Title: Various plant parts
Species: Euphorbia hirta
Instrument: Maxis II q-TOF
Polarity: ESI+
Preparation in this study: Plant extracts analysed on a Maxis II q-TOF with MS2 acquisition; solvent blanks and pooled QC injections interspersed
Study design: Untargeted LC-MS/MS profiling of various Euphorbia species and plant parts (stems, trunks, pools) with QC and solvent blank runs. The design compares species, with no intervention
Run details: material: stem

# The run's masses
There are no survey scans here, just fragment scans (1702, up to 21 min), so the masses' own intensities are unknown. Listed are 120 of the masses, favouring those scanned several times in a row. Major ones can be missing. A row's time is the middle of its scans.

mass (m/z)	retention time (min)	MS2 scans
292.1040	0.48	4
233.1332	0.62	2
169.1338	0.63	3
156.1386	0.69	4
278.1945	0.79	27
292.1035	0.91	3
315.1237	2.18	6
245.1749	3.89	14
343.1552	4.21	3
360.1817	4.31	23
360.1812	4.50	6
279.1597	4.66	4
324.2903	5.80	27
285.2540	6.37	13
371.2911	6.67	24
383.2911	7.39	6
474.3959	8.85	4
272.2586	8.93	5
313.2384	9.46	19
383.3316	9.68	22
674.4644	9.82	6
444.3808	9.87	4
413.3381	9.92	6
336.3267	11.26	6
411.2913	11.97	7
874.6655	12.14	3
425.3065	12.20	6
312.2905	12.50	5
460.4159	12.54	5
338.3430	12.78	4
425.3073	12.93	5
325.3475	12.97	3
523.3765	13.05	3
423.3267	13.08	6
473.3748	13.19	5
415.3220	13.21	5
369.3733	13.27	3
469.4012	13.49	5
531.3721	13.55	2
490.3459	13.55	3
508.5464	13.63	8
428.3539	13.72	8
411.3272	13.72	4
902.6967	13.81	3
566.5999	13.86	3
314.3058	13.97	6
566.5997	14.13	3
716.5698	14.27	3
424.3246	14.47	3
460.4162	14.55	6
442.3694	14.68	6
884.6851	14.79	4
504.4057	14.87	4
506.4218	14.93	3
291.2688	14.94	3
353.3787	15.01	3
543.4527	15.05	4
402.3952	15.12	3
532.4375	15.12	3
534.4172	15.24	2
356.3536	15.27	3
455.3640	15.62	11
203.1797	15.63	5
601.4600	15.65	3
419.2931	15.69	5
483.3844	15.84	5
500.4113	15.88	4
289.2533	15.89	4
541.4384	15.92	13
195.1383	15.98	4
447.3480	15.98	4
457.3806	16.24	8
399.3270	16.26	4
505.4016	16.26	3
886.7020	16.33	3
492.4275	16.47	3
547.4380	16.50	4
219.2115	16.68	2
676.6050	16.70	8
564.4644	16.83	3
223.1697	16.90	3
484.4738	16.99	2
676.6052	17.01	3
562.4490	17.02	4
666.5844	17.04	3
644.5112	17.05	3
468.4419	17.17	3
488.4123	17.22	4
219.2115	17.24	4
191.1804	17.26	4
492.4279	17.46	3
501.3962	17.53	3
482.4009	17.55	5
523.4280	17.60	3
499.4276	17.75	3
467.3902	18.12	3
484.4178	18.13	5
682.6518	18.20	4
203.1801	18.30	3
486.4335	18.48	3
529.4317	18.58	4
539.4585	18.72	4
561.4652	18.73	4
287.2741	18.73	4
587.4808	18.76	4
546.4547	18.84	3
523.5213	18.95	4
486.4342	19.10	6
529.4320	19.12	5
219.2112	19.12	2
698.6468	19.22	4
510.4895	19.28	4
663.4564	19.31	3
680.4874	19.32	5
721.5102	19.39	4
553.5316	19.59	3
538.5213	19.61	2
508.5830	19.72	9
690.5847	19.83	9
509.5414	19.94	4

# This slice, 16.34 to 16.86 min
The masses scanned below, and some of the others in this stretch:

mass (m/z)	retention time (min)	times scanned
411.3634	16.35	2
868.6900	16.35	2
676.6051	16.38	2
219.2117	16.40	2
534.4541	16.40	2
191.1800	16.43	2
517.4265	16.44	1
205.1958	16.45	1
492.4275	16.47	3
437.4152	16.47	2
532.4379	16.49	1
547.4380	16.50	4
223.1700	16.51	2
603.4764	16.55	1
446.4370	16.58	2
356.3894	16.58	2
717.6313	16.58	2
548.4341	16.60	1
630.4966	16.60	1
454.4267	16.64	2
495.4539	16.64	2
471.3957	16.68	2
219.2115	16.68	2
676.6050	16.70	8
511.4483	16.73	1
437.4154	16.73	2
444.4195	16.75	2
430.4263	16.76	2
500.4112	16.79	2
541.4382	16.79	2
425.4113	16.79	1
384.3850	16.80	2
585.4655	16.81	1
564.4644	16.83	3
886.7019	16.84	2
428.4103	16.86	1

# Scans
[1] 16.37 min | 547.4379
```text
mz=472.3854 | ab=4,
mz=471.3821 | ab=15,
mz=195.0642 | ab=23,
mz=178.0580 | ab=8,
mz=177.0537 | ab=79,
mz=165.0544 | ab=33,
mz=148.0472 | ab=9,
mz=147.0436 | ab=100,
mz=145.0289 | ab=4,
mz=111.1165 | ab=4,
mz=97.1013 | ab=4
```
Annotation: C34H59O5+; most likely C34H58O5 as [M+H]+. No structure assigned. Estimated probability 0.94.
Chance of each structure for C34H58O5 [M+H]+:
COc1cc(C=CC(=O)OCCCCCCCCCCCCCCCCCCCCCCCCO)ccc1O: 0.24
not listed: 0.76
Peaks:
111.1165 C8H15+
145.0289 C9H5O2+
147.0436 C9H7O2+
165.0544 C9H9O3+
177.0537 C10H9O3+
195.0642 C10H11O4+
471.3821 C31H51O3+ (C3H8O2 lost)

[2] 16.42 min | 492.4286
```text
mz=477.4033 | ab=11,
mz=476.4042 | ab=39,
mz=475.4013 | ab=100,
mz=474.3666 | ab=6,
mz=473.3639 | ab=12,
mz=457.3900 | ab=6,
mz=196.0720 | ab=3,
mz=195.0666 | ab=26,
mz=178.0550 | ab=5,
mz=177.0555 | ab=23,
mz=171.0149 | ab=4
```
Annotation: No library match. Ranked ion formulas (unconfirmed): C27H58NO6+ 0.78. Assuming C27H58NO6+: assigned product ions: 475.4013 C27H55O6+, 457.3900 C27H53O5+. Losses from the precursor: NH3 to 475.4013.

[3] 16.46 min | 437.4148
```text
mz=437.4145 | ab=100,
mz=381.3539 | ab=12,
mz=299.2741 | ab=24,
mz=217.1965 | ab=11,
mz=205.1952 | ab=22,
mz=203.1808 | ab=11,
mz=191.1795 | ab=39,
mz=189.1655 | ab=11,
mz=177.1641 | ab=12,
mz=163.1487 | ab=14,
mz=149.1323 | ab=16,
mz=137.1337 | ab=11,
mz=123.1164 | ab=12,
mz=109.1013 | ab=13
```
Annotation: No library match. Ranked ion formulas (unconfirmed): C32H53+ 0.68. Assuming C32H53+: fragment formulas: 299.2741 C22H35+, 205.1952 C15H25+, 191.1795 C14H23+, 177.1641 C13H21+, 163.1487 C12H19+, 123.1164 C9H15+, 109.1013 C8H13+.

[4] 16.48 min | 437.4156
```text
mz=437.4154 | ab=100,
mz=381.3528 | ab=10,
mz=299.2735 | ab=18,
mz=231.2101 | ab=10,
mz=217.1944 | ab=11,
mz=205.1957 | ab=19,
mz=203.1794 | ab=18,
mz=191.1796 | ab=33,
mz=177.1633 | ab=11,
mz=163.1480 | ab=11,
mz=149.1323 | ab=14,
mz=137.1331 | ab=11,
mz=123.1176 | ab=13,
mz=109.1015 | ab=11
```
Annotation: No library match. Ranked ion formulas (unconfirmed): C32H53+ 0.82. Assuming C32H53+: fragments: 381.3528 C28H45+, 299.2735 C22H35+, 231.2101 C17H27+, 217.1944 C16H25+, 205.1957 C15H25+, 203.1794 C15H23+, 191.1796 C14H23+, 177.1633 C13H21+, 163.1480 C12H19+, 137.1331 C10H17+, 123.1176 C9H15+, 109.1015 C8H13+. Losses from the precursor: C4H8 to 381.3528.

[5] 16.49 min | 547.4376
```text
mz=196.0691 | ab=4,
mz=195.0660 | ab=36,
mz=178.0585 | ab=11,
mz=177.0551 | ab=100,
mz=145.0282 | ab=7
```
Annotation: The ion is C34H59O5+. Estimated probability 0.99. Likely class: Cinnamic acids and derivatives.
Peaks:
145.0282 C9H5O2+
177.0551 C10H9O3+
195.0660 C10H11O4+

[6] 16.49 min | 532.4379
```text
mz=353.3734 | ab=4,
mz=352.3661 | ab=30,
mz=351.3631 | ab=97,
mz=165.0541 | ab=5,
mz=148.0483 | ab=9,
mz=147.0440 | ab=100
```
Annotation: C33H58NO4+; most likely C33H54O4 as [M+NH4]+. No structure assigned. Estimated probability 0.93. Likely class: Cinnamic acids and derivatives.
Peaks:
147.0440 C9H7O2+
165.0541 C9H9O3+
351.3631 C24H47O+

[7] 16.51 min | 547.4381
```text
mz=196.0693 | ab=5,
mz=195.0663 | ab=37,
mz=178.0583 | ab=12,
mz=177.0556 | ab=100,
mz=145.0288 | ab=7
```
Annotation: Best ion formula, uncertain: C34H59O5+. A better scan would help confirm this.

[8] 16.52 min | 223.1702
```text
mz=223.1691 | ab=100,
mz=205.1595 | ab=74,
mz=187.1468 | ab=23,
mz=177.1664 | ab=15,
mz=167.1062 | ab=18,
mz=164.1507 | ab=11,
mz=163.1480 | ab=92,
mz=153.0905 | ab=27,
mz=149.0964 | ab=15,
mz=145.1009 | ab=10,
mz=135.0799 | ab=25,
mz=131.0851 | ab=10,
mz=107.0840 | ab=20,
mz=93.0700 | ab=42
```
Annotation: C14H23O2+; most likely C14H22O2 as [M+H]+. No structure assigned. Estimated probability 0.90.
Peaks:
93.0700 C7H9+
135.0799 C9H11O+ (C5H12O lost)
145.1009 C11H13+
149.0964 C10H13O+ (C4H10O lost)
153.0905 C9H13O2+ (C5H10 lost)
163.1480 C12H19+ (C2H4O2 lost)
167.1062 C10H15O2+ (C4H8 lost)
187.1468 C14H19+ (2 H2O lost)
205.1595 C14H21O+ (H2O lost)
223.1691 C14H23O2+ precursor

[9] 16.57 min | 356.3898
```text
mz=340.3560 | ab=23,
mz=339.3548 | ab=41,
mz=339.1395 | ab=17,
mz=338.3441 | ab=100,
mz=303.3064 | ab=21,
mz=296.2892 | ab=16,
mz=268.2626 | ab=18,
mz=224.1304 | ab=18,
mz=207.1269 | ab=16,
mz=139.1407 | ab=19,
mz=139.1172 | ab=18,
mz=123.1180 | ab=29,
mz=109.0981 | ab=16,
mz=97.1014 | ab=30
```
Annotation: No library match. No confident formula. Fragments with one fitting formula: 97.1014 C7H13+.

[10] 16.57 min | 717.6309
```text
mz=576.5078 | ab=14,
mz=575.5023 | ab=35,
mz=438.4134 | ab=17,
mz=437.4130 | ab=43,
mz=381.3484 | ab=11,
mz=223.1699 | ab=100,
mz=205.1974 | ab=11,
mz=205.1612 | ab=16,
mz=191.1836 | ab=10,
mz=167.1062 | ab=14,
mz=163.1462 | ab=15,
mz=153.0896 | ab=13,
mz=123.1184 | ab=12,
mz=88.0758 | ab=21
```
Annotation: Best ion formula, uncertain: C48H81N2O2+. Another ion of the same compound would help confirm this. Estimated probability 0.79.
Peaks:
88.0758 C4H10NO+
153.0896 C9H13O2+
167.1062 C10H15O2+
223.1699 C14H23O2+
437.4130 C32H53+
575.5023 C40H65NO+•

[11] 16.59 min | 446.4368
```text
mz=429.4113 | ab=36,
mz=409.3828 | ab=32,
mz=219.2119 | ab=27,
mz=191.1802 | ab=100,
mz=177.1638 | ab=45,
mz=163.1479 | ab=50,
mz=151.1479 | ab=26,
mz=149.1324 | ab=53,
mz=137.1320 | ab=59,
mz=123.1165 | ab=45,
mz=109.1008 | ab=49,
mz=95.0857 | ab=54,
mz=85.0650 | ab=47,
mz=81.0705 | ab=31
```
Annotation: C30H56NO+; most likely C30H52O as [M+NH4]+. No structure assigned. Estimated probability 0.82.
Peaks:
81.0705 C6H9+
85.0650 C5H9O+
95.0857 C7H11+
109.1008 C8H13+
123.1165 C9H15+
137.1320 C10H17+
151.1479 C11H19+
163.1479 C12H19+
177.1638 C13H21+
191.1802 C14H23+

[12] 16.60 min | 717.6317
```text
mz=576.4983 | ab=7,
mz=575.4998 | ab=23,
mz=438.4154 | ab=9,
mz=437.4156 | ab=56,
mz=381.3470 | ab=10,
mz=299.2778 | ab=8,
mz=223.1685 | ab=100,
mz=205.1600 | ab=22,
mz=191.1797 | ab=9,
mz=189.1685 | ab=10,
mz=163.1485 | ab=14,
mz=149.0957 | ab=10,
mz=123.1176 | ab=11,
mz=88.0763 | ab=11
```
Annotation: Best ion formula, uncertain: C48H81N2O2+. Another ion of the same compound would help confirm this. Estimated probability 0.79.
Peaks:
88.0763 C4H10NO+
123.1176 C9H15+
149.0957 C10H13O+
163.1485 C12H19+
191.1797 C14H23+
223.1685 C14H23O2+
381.3470 C23H45N2O2+
437.4156 C32H53+

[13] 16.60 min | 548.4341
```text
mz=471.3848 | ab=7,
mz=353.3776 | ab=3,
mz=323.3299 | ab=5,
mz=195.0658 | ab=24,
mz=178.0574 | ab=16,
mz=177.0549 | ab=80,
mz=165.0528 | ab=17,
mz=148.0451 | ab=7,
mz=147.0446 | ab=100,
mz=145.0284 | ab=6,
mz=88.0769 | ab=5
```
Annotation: Best ion formula, uncertain: C33H58NO5+. A better scan would help confirm this. Estimated probability 0.88.
Peaks:
145.0284 C9H5O2+
147.0446 C9H7O2+
177.0549 C10H9O3+
195.0658 C10H11O4+
323.3299 C22H43O+
471.3848 C31H51O3+ (C2H7NO2 lost)

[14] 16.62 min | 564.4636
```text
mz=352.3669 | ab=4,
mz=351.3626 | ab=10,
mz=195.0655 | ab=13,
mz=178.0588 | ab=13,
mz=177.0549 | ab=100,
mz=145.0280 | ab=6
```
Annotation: C34H62NO5+; most likely C34H58O5 as [M+NH4]+. No structure assigned. Estimated probability 0.99. Likely class: Cinnamic acids and derivatives.
Peaks:
145.0280 C9H5O2+
177.0549 C10H9O3+
195.0655 C10H11O4+
351.3626 C24H47O+

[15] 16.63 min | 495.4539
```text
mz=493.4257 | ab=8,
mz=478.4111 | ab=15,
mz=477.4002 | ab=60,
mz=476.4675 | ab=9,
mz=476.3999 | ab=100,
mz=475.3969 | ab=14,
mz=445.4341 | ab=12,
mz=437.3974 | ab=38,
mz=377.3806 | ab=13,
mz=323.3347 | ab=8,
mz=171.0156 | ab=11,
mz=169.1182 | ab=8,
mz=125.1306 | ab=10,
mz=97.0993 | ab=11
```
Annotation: The ion is C30H59N2O3+. Another ion of the same compound would help confirm this. Some main peaks are unassigned, so the spectrum may be mixed.

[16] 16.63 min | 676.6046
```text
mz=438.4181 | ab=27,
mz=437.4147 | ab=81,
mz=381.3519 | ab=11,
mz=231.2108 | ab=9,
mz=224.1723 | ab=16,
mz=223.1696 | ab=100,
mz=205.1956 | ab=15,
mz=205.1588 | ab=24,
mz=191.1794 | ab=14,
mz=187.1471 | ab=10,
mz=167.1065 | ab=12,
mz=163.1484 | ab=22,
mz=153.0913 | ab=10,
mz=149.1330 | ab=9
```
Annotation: C46H78NO2+; most likely C46H74O2 as [M+NH4]+. No structure assigned. Estimated probability 0.83.
Peaks:
153.0913 C9H13O2+
163.1484 C12H19+
167.1065 C10H15O2+
187.1471 C14H19+
191.1794 C14H23+
205.1588 C14H21O+
205.1956 C15H25+
223.1696 C14H23O2+
231.2108 C17H27+
381.3519 C28H45+
437.4147 C32H53+

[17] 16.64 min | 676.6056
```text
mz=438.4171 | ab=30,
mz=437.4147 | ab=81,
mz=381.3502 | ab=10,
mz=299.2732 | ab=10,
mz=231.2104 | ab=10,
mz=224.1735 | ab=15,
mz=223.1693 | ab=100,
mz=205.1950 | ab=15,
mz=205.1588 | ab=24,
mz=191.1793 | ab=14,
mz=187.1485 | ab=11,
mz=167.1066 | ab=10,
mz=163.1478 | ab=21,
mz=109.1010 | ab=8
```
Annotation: C46H78NO2+; most likely C46H74O2 as [M+NH4]+. No structure assigned. Estimated probability 0.83.
Peaks:
109.1010 C8H13+
163.1478 C12H19+
167.1066 C10H15O2+
187.1485 C14H19+
191.1793 C14H23+
205.1588 C14H21O+
205.1950 C15H25+
223.1693 C14H23O2+
231.2104 C17H27+
299.2732 C22H35+
381.3502 C28H45+
437.4147 C32H53+

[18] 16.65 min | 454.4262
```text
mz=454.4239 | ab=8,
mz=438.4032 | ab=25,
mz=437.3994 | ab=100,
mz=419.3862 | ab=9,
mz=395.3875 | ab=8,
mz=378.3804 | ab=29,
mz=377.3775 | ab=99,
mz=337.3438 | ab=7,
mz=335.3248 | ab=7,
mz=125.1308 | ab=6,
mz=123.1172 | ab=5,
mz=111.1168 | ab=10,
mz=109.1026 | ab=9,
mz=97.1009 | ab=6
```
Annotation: The ion is C28H56NO3+. Estimated probability 1.00.
Peaks:
97.1009 C7H13+
111.1168 C8H15+
123.1172 C9H15+
337.3438 C23H45O+
377.3775 C26H49O+ (C2H7NO2 lost)
395.3875 C26H51O2+ (C2H5NO lost)
419.3862 C28H51O2+ (H2O + NH3 lost)
437.3994 C28H53O3+ (NH3 lost)
454.4239 C28H56NO3+ precursor

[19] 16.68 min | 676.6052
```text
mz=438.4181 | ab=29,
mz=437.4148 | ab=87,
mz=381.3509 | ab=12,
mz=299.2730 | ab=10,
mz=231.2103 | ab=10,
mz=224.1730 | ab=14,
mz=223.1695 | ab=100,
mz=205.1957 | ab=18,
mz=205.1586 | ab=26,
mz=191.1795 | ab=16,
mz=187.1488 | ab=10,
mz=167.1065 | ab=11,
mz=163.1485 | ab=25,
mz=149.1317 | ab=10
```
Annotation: C46H78NO2+; most likely C46H74O2 as [M+NH4]+. No structure assigned. Estimated probability 0.83.
Peaks:
163.1485 C12H19+
167.1065 C10H15O2+
187.1488 C14H19+
191.1795 C14H23+
205.1586 C14H21O+
205.1957 C15H25+
223.1695 C14H23O2+
231.2103 C17H27+
299.2730 C22H35+
381.3509 C28H45+
437.4148 C32H53+

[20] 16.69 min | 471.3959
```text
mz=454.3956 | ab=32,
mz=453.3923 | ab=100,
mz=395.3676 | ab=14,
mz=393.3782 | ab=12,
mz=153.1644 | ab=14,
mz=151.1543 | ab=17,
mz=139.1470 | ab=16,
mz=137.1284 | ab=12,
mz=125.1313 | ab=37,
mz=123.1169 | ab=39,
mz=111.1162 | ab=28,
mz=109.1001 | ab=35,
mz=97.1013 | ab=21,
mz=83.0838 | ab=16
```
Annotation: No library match. No confident formula. Fragments with one fitting formula: 153.1644 C11H21+, 139.1470 C10H19+, 125.1313 C9H17+, 123.1169 C9H15+, 111.1162 C8H15+, 97.1013 C7H13+.

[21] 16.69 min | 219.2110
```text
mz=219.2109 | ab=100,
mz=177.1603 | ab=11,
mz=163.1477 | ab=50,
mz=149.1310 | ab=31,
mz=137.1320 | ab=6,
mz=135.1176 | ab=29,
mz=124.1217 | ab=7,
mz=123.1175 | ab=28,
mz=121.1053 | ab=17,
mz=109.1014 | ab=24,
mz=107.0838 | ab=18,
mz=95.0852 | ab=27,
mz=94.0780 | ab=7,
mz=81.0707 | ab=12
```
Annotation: The ion is C16H27+. Estimated probability 1.00.
Peaks:
81.0707 C6H9+
95.0852 C7H11+
109.1014 C8H13+
123.1175 C9H15+ (C7H12 lost)
135.1176 C10H15+ (C6H12 lost)
137.1320 C10H17+ (C6H10 lost)
163.1477 C12H19+ (C4H8 lost)
219.2109 C16H27+ precursor

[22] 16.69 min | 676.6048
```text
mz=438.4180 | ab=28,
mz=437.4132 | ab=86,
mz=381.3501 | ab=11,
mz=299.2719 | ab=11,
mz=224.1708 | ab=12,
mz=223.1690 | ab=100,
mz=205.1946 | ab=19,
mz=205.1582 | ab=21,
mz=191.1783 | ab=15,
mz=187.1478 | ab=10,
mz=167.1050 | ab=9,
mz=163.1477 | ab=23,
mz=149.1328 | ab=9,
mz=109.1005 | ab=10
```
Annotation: C46H78NO2+; most likely C46H74O2 as [M+NH4]+. No structure assigned. Estimated probability 0.83.
Peaks:
109.1005 C8H13+
163.1477 C12H19+
167.1050 C10H15O2+
187.1478 C14H19+
191.1783 C14H23+
205.1582 C14H21O+
205.1946 C15H25+
223.1690 C14H23O2+
299.2719 C22H35+
381.3501 C28H45+
437.4132 C32H53+

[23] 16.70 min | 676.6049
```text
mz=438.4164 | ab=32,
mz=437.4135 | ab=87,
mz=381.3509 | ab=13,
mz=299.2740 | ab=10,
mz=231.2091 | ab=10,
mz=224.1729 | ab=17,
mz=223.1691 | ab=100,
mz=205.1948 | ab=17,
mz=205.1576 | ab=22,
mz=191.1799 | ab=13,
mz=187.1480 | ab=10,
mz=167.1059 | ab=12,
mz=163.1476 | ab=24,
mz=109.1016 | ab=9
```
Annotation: C46H78NO2+; most likely C46H74O2 as [M+NH4]+. No structure assigned. Estimated probability 0.83.
Peaks:
109.1016 C8H13+
163.1476 C12H19+
167.1059 C10H15O2+
187.1480 C14H19+
191.1799 C14H23+
205.1576 C14H21O+
205.1948 C15H25+
223.1691 C14H23O2+
231.2091 C17H27+
299.2740 C22H35+
381.3509 C28H45+
437.4135 C32H53+

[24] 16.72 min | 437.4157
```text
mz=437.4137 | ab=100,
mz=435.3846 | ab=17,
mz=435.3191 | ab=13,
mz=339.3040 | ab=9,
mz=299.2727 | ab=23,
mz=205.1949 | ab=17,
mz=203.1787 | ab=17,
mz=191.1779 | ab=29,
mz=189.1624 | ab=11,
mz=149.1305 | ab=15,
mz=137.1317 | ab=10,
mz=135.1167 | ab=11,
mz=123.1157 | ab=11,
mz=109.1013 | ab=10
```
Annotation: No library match. Ranked ion formulas (unconfirmed): C32H53+ 0.64. Assuming C32H53+: assigned ions: 339.3040 C25H39+, 299.2727 C22H35+, 205.1949 C15H25+, 203.1787 C15H23+, 191.1779 C14H23+, 189.1624 C14H21+, 137.1317 C10H17+, 135.1167 C10H15+, 123.1157 C9H15+, 109.1013 C8H13+.

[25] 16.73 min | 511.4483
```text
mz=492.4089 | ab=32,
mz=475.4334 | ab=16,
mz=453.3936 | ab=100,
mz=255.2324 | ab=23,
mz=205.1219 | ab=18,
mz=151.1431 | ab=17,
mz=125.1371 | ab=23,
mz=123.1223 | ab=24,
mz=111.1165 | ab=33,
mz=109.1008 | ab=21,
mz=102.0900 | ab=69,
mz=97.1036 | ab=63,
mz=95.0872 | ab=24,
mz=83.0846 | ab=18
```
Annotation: Best ion formula, uncertain: C30H59N2O4+. Estimated probability 0.74.
Chance of each structure for C30H55NO4 [M+NH4]+:
(2,5-dioxopyrrolidin-1-yl) hexacosanoate, CCCCCCCCCCCCCCCCCCCCCCCCCC(=O)ON1C(=O)CCC1=O: 0.21
not listed: 0.79
Peaks:
83.0846 C6H11+
102.0900 C5H12NO+
109.1008 C8H13+
111.1165 C8H15+
205.1219 C13H17O2+
255.2324 C16H31O2+
453.3936 C28H53O4+ (C2H6N2 lost)

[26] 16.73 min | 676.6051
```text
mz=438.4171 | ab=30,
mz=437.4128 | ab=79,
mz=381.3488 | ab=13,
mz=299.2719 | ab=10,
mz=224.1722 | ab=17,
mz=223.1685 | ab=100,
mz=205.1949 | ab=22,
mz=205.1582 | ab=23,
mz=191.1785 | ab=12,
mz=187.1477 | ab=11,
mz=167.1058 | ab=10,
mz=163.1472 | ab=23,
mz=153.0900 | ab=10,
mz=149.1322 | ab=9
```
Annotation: C46H78NO2+; most likely C46H74O2 as [M+NH4]+. No structure assigned. Estimated probability 0.83.
Peaks:
153.0900 C9H13O2+
163.1472 C12H19+
167.1058 C10H15O2+
187.1477 C14H19+
191.1785 C14H23+
205.1582 C14H21O+
205.1949 C15H25+
223.1685 C14H23O2+
299.2719 C22H35+
381.3488 C28H45+
437.4128 C32H53+

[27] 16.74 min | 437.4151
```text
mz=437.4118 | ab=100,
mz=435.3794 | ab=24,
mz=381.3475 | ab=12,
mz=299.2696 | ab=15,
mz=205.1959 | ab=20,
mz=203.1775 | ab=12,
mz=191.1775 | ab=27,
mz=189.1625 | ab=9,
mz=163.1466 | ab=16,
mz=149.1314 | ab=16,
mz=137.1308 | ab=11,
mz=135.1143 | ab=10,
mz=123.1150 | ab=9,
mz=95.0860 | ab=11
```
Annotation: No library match. No confident formula. Fragments with one fitting formula: 95.0860 C7H11+.

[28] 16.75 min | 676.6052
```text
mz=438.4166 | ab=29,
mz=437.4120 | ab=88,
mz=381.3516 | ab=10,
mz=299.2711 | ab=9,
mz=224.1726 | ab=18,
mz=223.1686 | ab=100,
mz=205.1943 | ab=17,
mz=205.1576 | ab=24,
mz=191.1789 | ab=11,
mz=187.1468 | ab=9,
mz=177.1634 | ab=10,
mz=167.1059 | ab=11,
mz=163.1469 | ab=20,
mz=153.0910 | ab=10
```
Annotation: C46H78NO2+; most likely C46H74O2 as [M+NH4]+. No structure assigned. Estimated probability 0.83.
Peaks:
153.0910 C9H13O2+
163.1469 C12H19+
167.1059 C10H15O2+
177.1634 C13H21+
187.1468 C14H19+
191.1789 C14H23+
205.1576 C14H21O+
205.1943 C15H25+
223.1686 C14H23O2+
299.2711 C22H35+
381.3516 C28H45+
437.4120 C32H53+

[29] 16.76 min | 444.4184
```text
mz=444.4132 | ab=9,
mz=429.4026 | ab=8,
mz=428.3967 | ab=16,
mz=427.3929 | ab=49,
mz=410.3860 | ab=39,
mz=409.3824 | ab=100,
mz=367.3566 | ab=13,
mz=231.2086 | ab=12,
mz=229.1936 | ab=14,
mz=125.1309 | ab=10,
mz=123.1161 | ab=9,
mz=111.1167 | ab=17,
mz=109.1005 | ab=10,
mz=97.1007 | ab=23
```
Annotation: C30H54NO+; most likely C30H50O as [M+NH4]+. No structure assigned. Estimated probability 0.76.
Peaks:
97.1007 C7H13+
109.1005 C8H13+
111.1167 C8H15+
123.1161 C9H15+
229.1936 C17H25+
231.2086 C17H27+
409.3824 C30H49+ (H2O + NH3 lost)
427.3929 C30H51O+ (NH3 lost)

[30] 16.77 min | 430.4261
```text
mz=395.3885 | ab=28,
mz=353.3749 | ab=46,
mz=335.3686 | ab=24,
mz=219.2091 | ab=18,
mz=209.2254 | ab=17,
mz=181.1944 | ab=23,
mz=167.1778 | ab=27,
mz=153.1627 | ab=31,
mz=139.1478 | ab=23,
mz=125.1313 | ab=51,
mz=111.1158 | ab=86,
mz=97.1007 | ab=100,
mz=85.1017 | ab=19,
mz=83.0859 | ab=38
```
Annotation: C26H56NO3+; most likely C26H52O3 as [M+NH4]+. No structure assigned. Estimated probability 0.95.
Peaks:
83.0859 C6H11+
85.1017 C6H13+
97.1007 C7H13+
111.1158 C8H15+
125.1313 C9H17+
139.1478 C10H19+
153.1627 C11H21+
167.1778 C12H23+
181.1944 C13H25+
209.2254 C15H29+
219.2091 C16H27+
335.3686 C24H47+
353.3749 C24H49O+ (C2H7NO2 lost)
395.3885 C26H51O2+ (H2O + NH3 lost)

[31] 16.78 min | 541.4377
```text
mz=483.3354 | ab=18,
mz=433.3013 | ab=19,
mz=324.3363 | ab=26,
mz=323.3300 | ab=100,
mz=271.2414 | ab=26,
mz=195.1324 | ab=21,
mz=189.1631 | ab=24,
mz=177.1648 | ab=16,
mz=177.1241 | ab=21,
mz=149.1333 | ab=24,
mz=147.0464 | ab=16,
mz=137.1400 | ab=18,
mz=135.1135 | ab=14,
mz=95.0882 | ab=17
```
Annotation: The ion is C34H57N2O3+. Another ion of the same compound would help confirm this. Estimated probability 0.97.
Peaks:
135.1135 C5H15N2O2+
177.1241 C7H17N2O3+
189.1631 C14H21+
271.2414 C20H31+
323.3300 C22H43O+

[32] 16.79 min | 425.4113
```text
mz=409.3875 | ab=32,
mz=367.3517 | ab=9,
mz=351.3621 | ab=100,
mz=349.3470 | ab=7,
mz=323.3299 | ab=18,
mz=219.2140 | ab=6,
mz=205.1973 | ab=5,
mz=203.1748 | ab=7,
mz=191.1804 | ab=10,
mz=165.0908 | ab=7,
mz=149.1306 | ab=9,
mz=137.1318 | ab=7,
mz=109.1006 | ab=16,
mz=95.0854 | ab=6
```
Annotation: The ion is C26H53N2O2+. Another ion of the same compound would help confirm this. Estimated probability 0.96.
Peaks:
95.0854 C7H11+
109.1006 C8H13+
137.1318 C10H17+
165.0908 C10H13O2+
203.1748 C10H23N2O2+
323.3299 C22H43O+
349.3470 C24H45O+ (C2H8N2O lost)
351.3621 C24H47O+ (C2H6N2O lost)

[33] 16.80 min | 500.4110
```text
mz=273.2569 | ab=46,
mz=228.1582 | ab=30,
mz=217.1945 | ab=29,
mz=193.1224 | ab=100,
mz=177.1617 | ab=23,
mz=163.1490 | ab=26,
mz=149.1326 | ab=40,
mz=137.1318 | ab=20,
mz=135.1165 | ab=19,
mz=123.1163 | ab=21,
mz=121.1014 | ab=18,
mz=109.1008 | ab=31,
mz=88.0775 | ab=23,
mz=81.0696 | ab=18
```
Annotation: The ion is C32H54NO3+. Estimated probability 0.99. Likely class: Prenol lipids.
Peaks:
81.0696 C6H9+
109.1008 C8H13+
121.1014 C9H13+
123.1163 C9H15+
135.1165 C10H15+
137.1318 C10H17+
193.1224 C12H17O2+
217.1945 C16H25+
228.1582 C12H22NO3+
273.2569 C20H33+

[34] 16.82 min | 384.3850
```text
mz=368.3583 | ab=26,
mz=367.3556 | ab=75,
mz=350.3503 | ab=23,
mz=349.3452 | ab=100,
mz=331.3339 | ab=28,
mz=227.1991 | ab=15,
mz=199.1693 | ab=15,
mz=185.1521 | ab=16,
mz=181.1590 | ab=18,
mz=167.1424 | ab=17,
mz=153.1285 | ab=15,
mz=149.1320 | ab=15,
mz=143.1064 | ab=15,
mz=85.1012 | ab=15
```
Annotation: Tentatively the lipid FA 24:1 (C24H46O2, [M+NH4]+). Estimated probability 0.54.
Peaks:
85.1012 C6H13+
143.1064 C8H15O2+
167.1424 C11H19O+
181.1590 C12H21O+
185.1521 C11H21O2+
199.1693 C12H23O2+
227.1991 C14H27O2+
331.3339 C24H43+ (2 H2O + NH3 lost)
349.3452 C24H45O+ (H2O + NH3 lost)
367.3556 C24H47O2+ (NH3 lost)

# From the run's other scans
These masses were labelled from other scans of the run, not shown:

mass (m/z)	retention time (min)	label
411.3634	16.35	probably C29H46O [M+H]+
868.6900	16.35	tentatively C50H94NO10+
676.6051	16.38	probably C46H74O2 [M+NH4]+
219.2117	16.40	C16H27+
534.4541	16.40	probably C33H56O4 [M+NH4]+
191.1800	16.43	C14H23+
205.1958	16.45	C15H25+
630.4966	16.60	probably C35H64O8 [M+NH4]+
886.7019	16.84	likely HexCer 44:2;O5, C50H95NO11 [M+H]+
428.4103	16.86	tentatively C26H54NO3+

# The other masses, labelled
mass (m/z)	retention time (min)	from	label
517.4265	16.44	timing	probably [M+H]+ of the molecule that gives 534.4541 (C33H56O4)
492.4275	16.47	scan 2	unknown
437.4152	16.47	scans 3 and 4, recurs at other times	unknown (perhaps background, or a peak's tail)
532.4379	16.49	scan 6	probably C33H54O4 [M+NH4]+
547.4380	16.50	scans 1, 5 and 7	probably C34H58O5 [M+H]+
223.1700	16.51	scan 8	probably C14H22O2 [M+H]+
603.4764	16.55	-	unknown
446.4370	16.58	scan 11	probably C30H52O [M+NH4]+
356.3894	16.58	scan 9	unknown
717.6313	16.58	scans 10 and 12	tentatively C48H81N2O2+
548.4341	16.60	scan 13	tentatively C33H58NO5+
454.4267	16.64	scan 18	C28H56NO3+
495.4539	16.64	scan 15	probably C30H59N2O3+ (the spectrum may be mixed)
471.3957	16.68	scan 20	unknown
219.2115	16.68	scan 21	C16H27+
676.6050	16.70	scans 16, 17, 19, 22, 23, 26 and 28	probably C46H74O2 [M+NH4]+
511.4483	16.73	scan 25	tentatively C30H59N2O4+
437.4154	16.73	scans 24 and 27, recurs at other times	unknown (perhaps background, or a peak's tail)
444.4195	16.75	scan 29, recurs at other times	probably C30H50O [M+NH4]+ (perhaps background, or a peak's tail)
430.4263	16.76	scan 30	probably C26H52O3 [M+NH4]+
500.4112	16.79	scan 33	C32H54NO3+
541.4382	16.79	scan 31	probably C34H57N2O3+
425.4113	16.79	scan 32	probably C26H53N2O2+
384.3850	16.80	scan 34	tentatively FA 24:1, C24H46O2 [M+NH4]+
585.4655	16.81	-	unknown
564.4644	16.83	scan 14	probably C34H58O5 [M+NH4]+

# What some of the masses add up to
- At 16.40 min, 2 masses probably come from one molecule, C33H56O4: 534.4541 [M+NH4]+ and 517.4265 [M+H]+.